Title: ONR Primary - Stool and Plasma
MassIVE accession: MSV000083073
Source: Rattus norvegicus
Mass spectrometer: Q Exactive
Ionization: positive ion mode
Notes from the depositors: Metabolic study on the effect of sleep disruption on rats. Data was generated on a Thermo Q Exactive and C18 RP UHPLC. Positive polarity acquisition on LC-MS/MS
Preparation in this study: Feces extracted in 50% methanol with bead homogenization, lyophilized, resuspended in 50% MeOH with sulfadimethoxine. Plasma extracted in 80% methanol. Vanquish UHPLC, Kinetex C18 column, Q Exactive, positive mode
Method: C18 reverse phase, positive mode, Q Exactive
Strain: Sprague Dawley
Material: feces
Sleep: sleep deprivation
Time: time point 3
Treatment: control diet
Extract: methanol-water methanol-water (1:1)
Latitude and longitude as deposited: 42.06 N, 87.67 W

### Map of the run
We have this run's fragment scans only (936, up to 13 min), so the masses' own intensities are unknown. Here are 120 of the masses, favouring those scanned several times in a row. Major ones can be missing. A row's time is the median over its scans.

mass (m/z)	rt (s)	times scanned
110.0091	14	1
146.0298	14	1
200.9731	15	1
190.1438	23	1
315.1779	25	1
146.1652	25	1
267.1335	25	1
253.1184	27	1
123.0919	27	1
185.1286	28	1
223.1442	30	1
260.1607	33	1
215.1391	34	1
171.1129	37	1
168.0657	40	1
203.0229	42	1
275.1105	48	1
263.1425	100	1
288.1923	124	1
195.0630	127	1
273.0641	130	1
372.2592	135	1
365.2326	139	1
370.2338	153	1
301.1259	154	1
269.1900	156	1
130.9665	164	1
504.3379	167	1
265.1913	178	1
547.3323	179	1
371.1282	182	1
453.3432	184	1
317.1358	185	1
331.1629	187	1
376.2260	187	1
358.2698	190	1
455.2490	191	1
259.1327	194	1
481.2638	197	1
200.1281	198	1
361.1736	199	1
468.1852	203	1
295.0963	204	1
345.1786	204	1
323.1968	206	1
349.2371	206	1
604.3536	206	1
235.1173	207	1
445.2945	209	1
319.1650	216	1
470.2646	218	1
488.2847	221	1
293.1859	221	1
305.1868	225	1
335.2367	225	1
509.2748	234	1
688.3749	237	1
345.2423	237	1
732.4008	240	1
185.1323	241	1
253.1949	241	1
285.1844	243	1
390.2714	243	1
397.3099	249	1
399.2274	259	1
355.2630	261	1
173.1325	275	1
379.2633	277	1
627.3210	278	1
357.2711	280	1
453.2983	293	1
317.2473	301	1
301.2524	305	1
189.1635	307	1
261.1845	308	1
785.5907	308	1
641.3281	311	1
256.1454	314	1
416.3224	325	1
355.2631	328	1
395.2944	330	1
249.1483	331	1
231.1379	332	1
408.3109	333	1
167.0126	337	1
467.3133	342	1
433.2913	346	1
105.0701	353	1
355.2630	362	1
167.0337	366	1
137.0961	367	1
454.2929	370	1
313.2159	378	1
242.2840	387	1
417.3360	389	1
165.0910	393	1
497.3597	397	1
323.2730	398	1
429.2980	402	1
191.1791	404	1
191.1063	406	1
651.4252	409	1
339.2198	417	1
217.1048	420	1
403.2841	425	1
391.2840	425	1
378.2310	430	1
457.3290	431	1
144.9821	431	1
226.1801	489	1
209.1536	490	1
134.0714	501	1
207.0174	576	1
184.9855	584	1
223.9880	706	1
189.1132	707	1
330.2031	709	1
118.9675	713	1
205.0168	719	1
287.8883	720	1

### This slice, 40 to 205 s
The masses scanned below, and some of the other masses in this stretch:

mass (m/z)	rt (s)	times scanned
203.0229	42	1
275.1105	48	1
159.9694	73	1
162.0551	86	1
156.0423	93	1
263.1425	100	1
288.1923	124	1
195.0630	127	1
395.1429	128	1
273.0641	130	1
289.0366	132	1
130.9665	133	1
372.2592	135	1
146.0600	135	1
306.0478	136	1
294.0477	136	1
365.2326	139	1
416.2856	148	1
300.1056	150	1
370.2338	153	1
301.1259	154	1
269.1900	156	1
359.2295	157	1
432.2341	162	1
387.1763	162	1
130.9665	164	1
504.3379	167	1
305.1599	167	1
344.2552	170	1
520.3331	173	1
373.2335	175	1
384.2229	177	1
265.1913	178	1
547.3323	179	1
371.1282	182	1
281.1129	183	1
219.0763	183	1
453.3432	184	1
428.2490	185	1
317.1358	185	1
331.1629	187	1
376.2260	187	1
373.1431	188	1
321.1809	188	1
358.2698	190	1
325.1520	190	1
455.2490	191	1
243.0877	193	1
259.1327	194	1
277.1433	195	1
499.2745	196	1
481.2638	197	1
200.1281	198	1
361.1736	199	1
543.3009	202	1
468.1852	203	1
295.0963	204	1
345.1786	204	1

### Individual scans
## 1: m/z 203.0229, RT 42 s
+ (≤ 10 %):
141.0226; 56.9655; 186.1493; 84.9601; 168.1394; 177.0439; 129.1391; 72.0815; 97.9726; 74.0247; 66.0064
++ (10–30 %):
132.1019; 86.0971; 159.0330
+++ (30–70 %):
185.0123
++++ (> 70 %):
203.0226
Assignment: Probably not a sample metabolite as such: calcium adduct ion, CaC6H11O5+. (p = 0.80)

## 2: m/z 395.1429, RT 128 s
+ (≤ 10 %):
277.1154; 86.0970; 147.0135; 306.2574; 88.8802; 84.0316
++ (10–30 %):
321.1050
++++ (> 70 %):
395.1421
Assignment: Small ions: 86.0970 C5H12N+. Often a marker: 86.0970 (leucine or isoleucine immonium); isomers are possible. Candidate ion formulas, none certain: C16H24N2NaO8+, score 0.10. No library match.

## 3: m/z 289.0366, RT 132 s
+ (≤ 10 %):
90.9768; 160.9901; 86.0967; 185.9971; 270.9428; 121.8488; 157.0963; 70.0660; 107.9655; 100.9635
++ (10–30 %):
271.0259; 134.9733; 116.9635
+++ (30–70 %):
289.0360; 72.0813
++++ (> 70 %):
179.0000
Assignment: Mass differences fit H2O to 271.0259. Small ions: 86.0967 C5H12N+, 72.0813 C4H10N+. Candidate ion formulas, none certain: C5H14N4O6PS+, score 0.09. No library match.

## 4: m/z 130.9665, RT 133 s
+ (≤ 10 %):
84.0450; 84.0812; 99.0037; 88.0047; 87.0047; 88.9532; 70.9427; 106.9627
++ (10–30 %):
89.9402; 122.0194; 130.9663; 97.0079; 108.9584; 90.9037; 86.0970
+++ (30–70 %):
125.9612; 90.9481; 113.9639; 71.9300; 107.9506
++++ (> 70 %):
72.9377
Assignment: Likely inorganic or metal-containing ion. (p = 0.80)

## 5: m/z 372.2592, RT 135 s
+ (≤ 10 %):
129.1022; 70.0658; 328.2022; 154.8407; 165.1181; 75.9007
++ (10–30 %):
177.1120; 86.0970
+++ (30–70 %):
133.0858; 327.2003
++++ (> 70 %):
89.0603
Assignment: Likely formula C16H34O8 ([M+NH4]+, ion C16H38NO8+). (p = 0.85). Likely class: Organooxygen compounds.
Peak formulas, by exact mass:
177.1120 C8H17O4+
133.0858 C6H13O3+
89.0603 C4H9O2+

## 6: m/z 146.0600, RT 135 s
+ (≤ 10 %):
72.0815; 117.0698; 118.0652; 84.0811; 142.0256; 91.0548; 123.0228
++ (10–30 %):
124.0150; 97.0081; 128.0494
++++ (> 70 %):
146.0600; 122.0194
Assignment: The ion is C9H8NO+.

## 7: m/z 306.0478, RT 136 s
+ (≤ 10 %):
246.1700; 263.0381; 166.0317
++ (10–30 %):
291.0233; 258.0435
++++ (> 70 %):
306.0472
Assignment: Tentative composition C14H13ClN3OS+. (p = 0.55).
Peak formulas, by exact mass:
306.0472 C14H13ClN3OS+ (precursor)
291.0233 C13H10ClN3OS+•
258.0435 C13H9ClN3O+ (loss of CH4S)
166.0317 C8H8NOS+

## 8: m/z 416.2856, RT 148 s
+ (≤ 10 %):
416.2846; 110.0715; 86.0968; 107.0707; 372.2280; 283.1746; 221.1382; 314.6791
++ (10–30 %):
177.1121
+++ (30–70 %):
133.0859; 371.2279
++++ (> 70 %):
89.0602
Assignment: Likely formula C18H38O9 ([M+NH4]+, ion C18H42NO9+). (p = 0.83). Likely class: Organooxygen compounds.
Peak formulas, by exact mass:
416.2846 C18H42NO9+ (precursor)
371.2279 C16H35O9+ (loss of C2H7N)
177.1121 C8H17O4+
133.0859 C6H13O3+
107.0707 C4H11O3+
89.0602 C4H9O2+
Structure candidates for C18H38O9 [M+NH4]+, most likely first:
3,6,9,12,15,18,21,24-octaoxahexacosan-1-ol, CCOCCOCCOCCOCCOCCOCCOCCOCCO, p=41%
none of these, p=59%

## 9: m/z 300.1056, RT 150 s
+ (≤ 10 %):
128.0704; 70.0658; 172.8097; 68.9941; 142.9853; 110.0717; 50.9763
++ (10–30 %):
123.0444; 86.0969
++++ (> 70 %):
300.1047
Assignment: Tentative composition C11H19NNaO7+. Another ion of the same compound would help confirm this. (p = 0.72).
Peak formulas, by exact mass:
300.1047 C11H19NNaO7+ (precursor)
142.9853 C4HNO5+•
128.0704 C6H10NO2+
123.0444 C7H7O2+
86.0969 C5H12N+
70.0658 C4H8N+
68.9941 CH2NaO2+

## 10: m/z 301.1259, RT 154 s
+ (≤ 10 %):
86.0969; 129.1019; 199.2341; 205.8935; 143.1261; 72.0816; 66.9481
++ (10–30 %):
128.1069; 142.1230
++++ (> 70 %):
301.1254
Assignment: Small ions: 142.1230 C8H16NO+, 128.1069 C7H14NO+, 86.0969 C5H12N+. Often a marker: 86.0969 (leucine or isoleucine immonium); isomers are possible. No confident formula. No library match.

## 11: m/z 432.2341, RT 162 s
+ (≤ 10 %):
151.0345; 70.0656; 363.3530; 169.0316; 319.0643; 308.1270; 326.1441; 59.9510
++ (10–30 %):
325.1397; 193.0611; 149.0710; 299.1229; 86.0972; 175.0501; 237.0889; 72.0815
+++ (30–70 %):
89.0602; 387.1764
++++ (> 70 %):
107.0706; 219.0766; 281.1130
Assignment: Mass differences fit C2H7N to 387.1764. Small ions: 107.0706 C4H11O3+, 89.0602 C4H9O2+, 72.0815 C4H10N+, 70.0656 C4H8N+. Often a marker: 89.0602 (polyethylene glycol unit); isomers are possible. No confident formula. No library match.

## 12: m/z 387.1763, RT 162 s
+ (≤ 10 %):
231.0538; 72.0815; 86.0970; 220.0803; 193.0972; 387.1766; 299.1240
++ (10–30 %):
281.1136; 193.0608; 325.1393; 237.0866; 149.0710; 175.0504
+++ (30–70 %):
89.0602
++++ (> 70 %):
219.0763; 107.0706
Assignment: The ion is C17H27N2O8+. (p = 1.00). Likely class: Benzene and substituted derivatives.
Peak formulas, by exact mass:
387.1766 C17H27N2O8+ (precursor)
325.1393 C15H21N2O6+ (loss of C2H6O2)
281.1136 C13H17N2O5+
237.0866 C11H13N2O4+
193.0608 C9H9N2O3+
175.0504 C9H7N2O2+
149.0710 C8H9N2O+
107.0706 C4H11O3+
89.0602 C4H9O2+
86.0970 C5H12N+
72.0815 C4H10N+

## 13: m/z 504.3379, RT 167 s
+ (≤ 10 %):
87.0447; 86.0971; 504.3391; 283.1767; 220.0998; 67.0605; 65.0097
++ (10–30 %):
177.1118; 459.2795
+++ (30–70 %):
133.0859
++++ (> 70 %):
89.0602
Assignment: Tentatively CCOCCOCCOCCOCCOCCOCCOCCOCCOCCOCCO (C22H46O11, [M+NH4]+). (p = 0.63). Likely class: Organooxygen compounds.
Peak formulas, by exact mass:
504.3391 C22H50NO11+ (precursor)
459.2795 C20H43O11+ (loss of C2H7N)
177.1118 C8H17O4+
133.0859 C6H13O3+
89.0602 C4H9O2+
87.0447 C4H7O2+
Structure candidates for C22H46O11 [M+NH4]+, most likely first:
CCOCCOCCOCCOCCOCCOCCOCCOCCOCCOCCO, p=63%
OCCOCCOCCOCCOCCCCOCCOCCOCCOCCOCCO, p=3%
none of these, p=34%

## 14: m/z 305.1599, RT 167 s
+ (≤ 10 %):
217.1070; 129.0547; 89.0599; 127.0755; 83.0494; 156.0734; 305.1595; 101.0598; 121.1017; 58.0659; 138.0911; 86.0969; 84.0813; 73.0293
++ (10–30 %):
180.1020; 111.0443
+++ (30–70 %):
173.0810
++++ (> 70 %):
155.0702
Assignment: Likely formula C14H24O7 ([M+H]+, ion C14H25O7+). (p = 0.85).
Peak formulas, by exact mass:
305.1595 C14H25O7+ (precursor)
217.1070 C10H17O5+ (loss of C4H8O2)
173.0810 C8H13O4+
155.0702 C8H11O3+
129.0547 C6H9O3+
127.0755 C7H11O2+
121.1017 C9H13+
111.0443 C6H7O2+
101.0598 C5H9O2+
89.0599 C4H9O2+
83.0494 C5H7O+
Structure candidates, most likely first:
1,4,7,10,13-pentaoxacyclononadecane-14,19-dione, O=C1CCCCC(=O)OCCOCCOCCOCCO1 as [M+H]+, p=37%
bis[2-(2-hydroxyethoxy)ethyl] hexanedioate, O=C(CCCCC(=O)OCCOCCO)OCCOCCO as [M+H-H2O]+, p=8%
none of these, p=55%

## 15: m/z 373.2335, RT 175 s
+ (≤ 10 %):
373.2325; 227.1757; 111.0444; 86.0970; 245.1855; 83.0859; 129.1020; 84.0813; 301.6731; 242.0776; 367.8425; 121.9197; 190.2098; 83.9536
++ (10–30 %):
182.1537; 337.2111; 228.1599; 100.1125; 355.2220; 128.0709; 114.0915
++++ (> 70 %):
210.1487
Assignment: [M+H]+ of C18H32N2O6; a weak lead is O=C(O)CCCCC(=O)NCCCCCCNC(=O)CCCCC(=O)O or something close to it. (p = 0.51). Likely class: Carboxylic acids and derivatives.
Peak formulas, by exact mass:
373.2325 C18H33N2O6+ (precursor)
355.2220 C18H31N2O5+ (loss of H2O)
245.1855 C12H25N2O3+
228.1599 C12H22NO3+
227.1757 C12H23N2O2+
210.1487 C12H20NO2+
182.1537 C11H20NO+
129.1020 C6H13N2O+
128.0709 C6H10NO2+
114.0915 C6H12NO+
111.0444 C6H7O2+
100.1125 C6H14N+
86.0970 C5H12N+
84.0813 C5H10N+
83.0859 C6H11+
Structure candidates for C18H32N2O6 [M+H]+, most likely first:
O=C(O)CCCCC(=O)NCCCCCCNC(=O)CCCCC(=O)O, p=25%
none of these, p=75%

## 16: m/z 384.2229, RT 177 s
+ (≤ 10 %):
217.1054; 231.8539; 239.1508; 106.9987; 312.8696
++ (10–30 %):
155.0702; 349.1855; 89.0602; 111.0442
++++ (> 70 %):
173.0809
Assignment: Tentatively O=C(O)CCCCC(=O)OCCOCCOCCOCCOCCO (C16H30O9, [M+NH4]+). (p = 0.51).
Peak formulas, by exact mass:
349.1855 C16H29O8+ (loss of H2O + NH3)
173.0809 C8H13O4+
155.0702 C8H11O3+
111.0442 C6H7O2+
89.0602 C4H9O2+
Structure candidates for C16H30O9 [M+NH4]+, most likely first:
O=C(O)CCCCC(=O)OCCOCCOCCOCCOCCO, p=51%
none of these, p=49%

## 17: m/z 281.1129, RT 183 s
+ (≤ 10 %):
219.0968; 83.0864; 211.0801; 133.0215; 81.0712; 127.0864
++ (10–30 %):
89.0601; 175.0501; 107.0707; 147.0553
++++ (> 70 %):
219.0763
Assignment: Candidate ion formulas, none certain: C13H17N2O5+, score 0.88. The first would be C13H16N2O5 as [M+H]+. If C13H17N2O5+: peaks explained: 219.0763 C11H11N2O3+, 175.0501 C9H7N2O2+, 147.0553 C8H7N2O+, 107.0707 C4H11O3+, 89.0601 C4H9O2+, 83.0864 C6H11+. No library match.

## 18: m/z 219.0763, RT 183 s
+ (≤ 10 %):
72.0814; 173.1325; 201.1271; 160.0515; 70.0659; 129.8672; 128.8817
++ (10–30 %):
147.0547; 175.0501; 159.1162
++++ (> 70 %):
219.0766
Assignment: Likely formula C11H10N2O3 ([M+H]+, ion C11H11N2O3+). (p = 0.71).
Peak formulas, by exact mass:
219.0766 C11H11N2O3+ (precursor)
175.0501 C9H7N2O2+ (loss of C2H4O)
160.0515 C10H8O2+•
147.0547 C8H7N2O+ (loss of C3H4O2)

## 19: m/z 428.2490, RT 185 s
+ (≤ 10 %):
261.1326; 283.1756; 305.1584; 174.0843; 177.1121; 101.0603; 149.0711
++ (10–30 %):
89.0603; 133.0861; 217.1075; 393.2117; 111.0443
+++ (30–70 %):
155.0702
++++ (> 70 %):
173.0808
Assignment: [M+NH4]+ of C18H34O10; a weak lead is O=C(O)CCCCC(=O)OCCOCCOCCOCCOCCOCCO or something close to it. (p = 0.52).
Peak formulas, by exact mass:
393.2117 C18H33O9+ (loss of H2O + NH3)
283.1756 C12H27O7+
217.1075 C10H17O5+
173.0808 C8H13O4+
155.0702 C8H11O3+
133.0861 C6H13O3+
111.0443 C6H7O2+
89.0603 C4H9O2+
Structure candidates for C18H34O10 [M+NH4]+, most likely first:
O=C(O)CCCCC(=O)OCCOCCOCCOCCOCCOCCO, p=38%
none of these, p=62%

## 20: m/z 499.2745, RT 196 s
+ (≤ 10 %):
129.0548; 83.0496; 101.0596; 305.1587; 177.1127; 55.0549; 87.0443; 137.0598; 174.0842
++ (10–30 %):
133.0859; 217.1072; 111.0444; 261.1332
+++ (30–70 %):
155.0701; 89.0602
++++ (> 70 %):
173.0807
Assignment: [M+H]+ of C22H42O12; a weak lead is O=C(O)CCCCC(=O)OCCOCCOCCOCCOCCOCCOCCOCCO or something close to it. (p = 0.51).
Peak formulas, by exact mass:
305.1587 C14H25O7+
261.1332 C12H21O6+
217.1072 C10H17O5+
173.0807 C8H13O4+
155.0701 C8H11O3+
133.0859 C6H13O3+
129.0548 C6H9O3+
111.0444 C6H7O2+
101.0596 C5H9O2+
89.0602 C4H9O2+
83.0496 C5H7O+
Structure candidates for C22H42O12 [M+H]+, most likely first:
O=C(O)CCCCC(=O)OCCOCCOCCOCCOCCOCCOCCOCCO, p=40%
O=C(CCCCC(=O)OCCOCCOCCOCCO)OCCOCCOCCOCCO, p=4%
none of these, p=56%

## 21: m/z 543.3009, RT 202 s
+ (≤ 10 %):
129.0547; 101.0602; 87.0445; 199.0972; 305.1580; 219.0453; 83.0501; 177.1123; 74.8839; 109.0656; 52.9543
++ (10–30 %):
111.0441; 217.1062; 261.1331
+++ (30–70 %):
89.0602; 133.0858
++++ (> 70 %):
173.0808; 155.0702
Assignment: Tentatively O=C(O)CCCCC(=O)OCCOCCOCCOCCOCCOCCOCCOCCOCCO (C24H46O13, [M+H]+). (p = 0.52). Likely class: Hydroxy acids and derivatives.
Peak formulas, by exact mass:
261.1331 C12H21O6+
199.0972 C10H15O4+
177.1123 C8H17O4+
173.0808 C8H13O4+
155.0702 C8H11O3+
133.0858 C6H13O3+
129.0547 C6H9O3+
111.0441 C6H7O2+
101.0602 C5H9O2+
89.0602 C4H9O2+
87.0445 C4H7O2+
83.0501 C5H7O+
Structure candidates for C24H46O13 [M+H]+, most likely first:
O=C(O)CCCCC(=O)OCCOCCOCCOCCOCCOCCOCCOCCOCCO, p=52%
none of these, p=48%

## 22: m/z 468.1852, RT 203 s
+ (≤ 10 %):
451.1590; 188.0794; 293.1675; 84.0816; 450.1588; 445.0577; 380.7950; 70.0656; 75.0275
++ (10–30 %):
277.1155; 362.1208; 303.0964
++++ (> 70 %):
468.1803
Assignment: Mass differences fit NH3 to 451.1590. Small ions: 70.0656 C4H8N+. Often a marker: 70.0656 (proline immonium); isomers are possible. No confident formula. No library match.

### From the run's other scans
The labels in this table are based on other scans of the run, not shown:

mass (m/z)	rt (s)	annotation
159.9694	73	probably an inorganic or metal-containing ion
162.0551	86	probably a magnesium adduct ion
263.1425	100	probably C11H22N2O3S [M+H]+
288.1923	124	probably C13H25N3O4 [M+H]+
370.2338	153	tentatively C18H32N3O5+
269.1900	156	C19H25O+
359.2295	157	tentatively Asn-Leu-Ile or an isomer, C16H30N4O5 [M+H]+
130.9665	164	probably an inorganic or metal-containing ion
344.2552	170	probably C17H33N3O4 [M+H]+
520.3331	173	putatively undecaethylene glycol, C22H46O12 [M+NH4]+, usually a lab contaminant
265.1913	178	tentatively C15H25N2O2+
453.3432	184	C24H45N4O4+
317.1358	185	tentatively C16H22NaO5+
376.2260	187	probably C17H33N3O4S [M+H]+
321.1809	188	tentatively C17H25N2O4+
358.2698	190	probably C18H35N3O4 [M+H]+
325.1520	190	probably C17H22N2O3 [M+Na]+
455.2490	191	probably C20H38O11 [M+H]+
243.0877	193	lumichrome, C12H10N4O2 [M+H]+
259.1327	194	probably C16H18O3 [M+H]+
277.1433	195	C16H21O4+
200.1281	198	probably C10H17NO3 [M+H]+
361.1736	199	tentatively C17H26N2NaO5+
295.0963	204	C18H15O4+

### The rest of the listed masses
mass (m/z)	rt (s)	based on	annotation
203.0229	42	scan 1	probably a calcium adduct ion
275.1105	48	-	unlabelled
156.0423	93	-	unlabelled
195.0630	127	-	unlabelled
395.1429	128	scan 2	unlabelled
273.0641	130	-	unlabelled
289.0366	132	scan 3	unlabelled
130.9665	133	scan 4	probably an inorganic or metal-containing ion
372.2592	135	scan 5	probably C16H34O8 [M+NH4]+
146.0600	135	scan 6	probably C9H8NO+
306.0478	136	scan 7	tentatively C14H13ClN3OS+
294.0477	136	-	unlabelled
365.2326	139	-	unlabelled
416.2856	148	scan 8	probably C18H38O9 [M+NH4]+
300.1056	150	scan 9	tentatively C11H19NNaO7+
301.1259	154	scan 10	unlabelled
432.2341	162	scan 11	unlabelled
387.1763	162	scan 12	C17H27N2O8+
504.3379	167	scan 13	tentatively CCOCCOCCOCCOCCOCCOCCOCCOCCOCCOCCO, C22H46O11 [M+NH4]+, usually a lab contaminant
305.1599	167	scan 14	probably C14H24O7 [M+H]+
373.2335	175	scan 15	tentatively O=C(O)CCCCC(=O)NCCCCCCNC(=O)CCCCC(=O)O or an isomer, C18H32N2O6 [M+H]+, usually a lab contaminant
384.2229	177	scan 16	tentatively O=C(O)CCCCC(=O)OCCOCCOCCOCCOCCO, C16H30O9 [M+NH4]+, usually a lab contaminant
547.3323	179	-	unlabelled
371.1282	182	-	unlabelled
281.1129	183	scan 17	unlabelled
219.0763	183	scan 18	probably C11H10N2O3 [M+H]+
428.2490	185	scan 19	tentatively O=C(O)CCCCC(=O)OCCOCCOCCOCCOCCOCCO or an isomer, C18H34O10 [M+NH4]+, usually a lab contaminant
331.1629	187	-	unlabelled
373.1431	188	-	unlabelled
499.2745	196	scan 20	tentatively O=C(O)CCCCC(=O)OCCOCCOCCOCCOCCOCCOCCOCCO or an isomer, C22H42O12 [M+H]+, usually a lab contaminant
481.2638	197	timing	probably [M+H-H2O]+ of the molecule that gives 499.2745 (tentatively O=C(O)CCCCC(=O)OCCOCCOCCOCCOCCOCCOCCOCCO or an isomer), usually a lab contaminant
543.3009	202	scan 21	tentatively O=C(O)CCCCC(=O)OCCOCCOCCOCCOCCOCCOCCOCCOCCO, C24H46O13 [M+H]+, usually a lab contaminant
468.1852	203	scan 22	unlabelled
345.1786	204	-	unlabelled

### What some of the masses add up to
- At 196 s, 2 masses probably come from one molecule, tentatively O=C(O)CCCCC(=O)OCCOCCOCCOCCOCCOCCOCCOCCO or an isomer (C22H42O12), usually a lab contaminant: 499.2745 [M+H]+ and 481.2638 [M+H-H2O]+.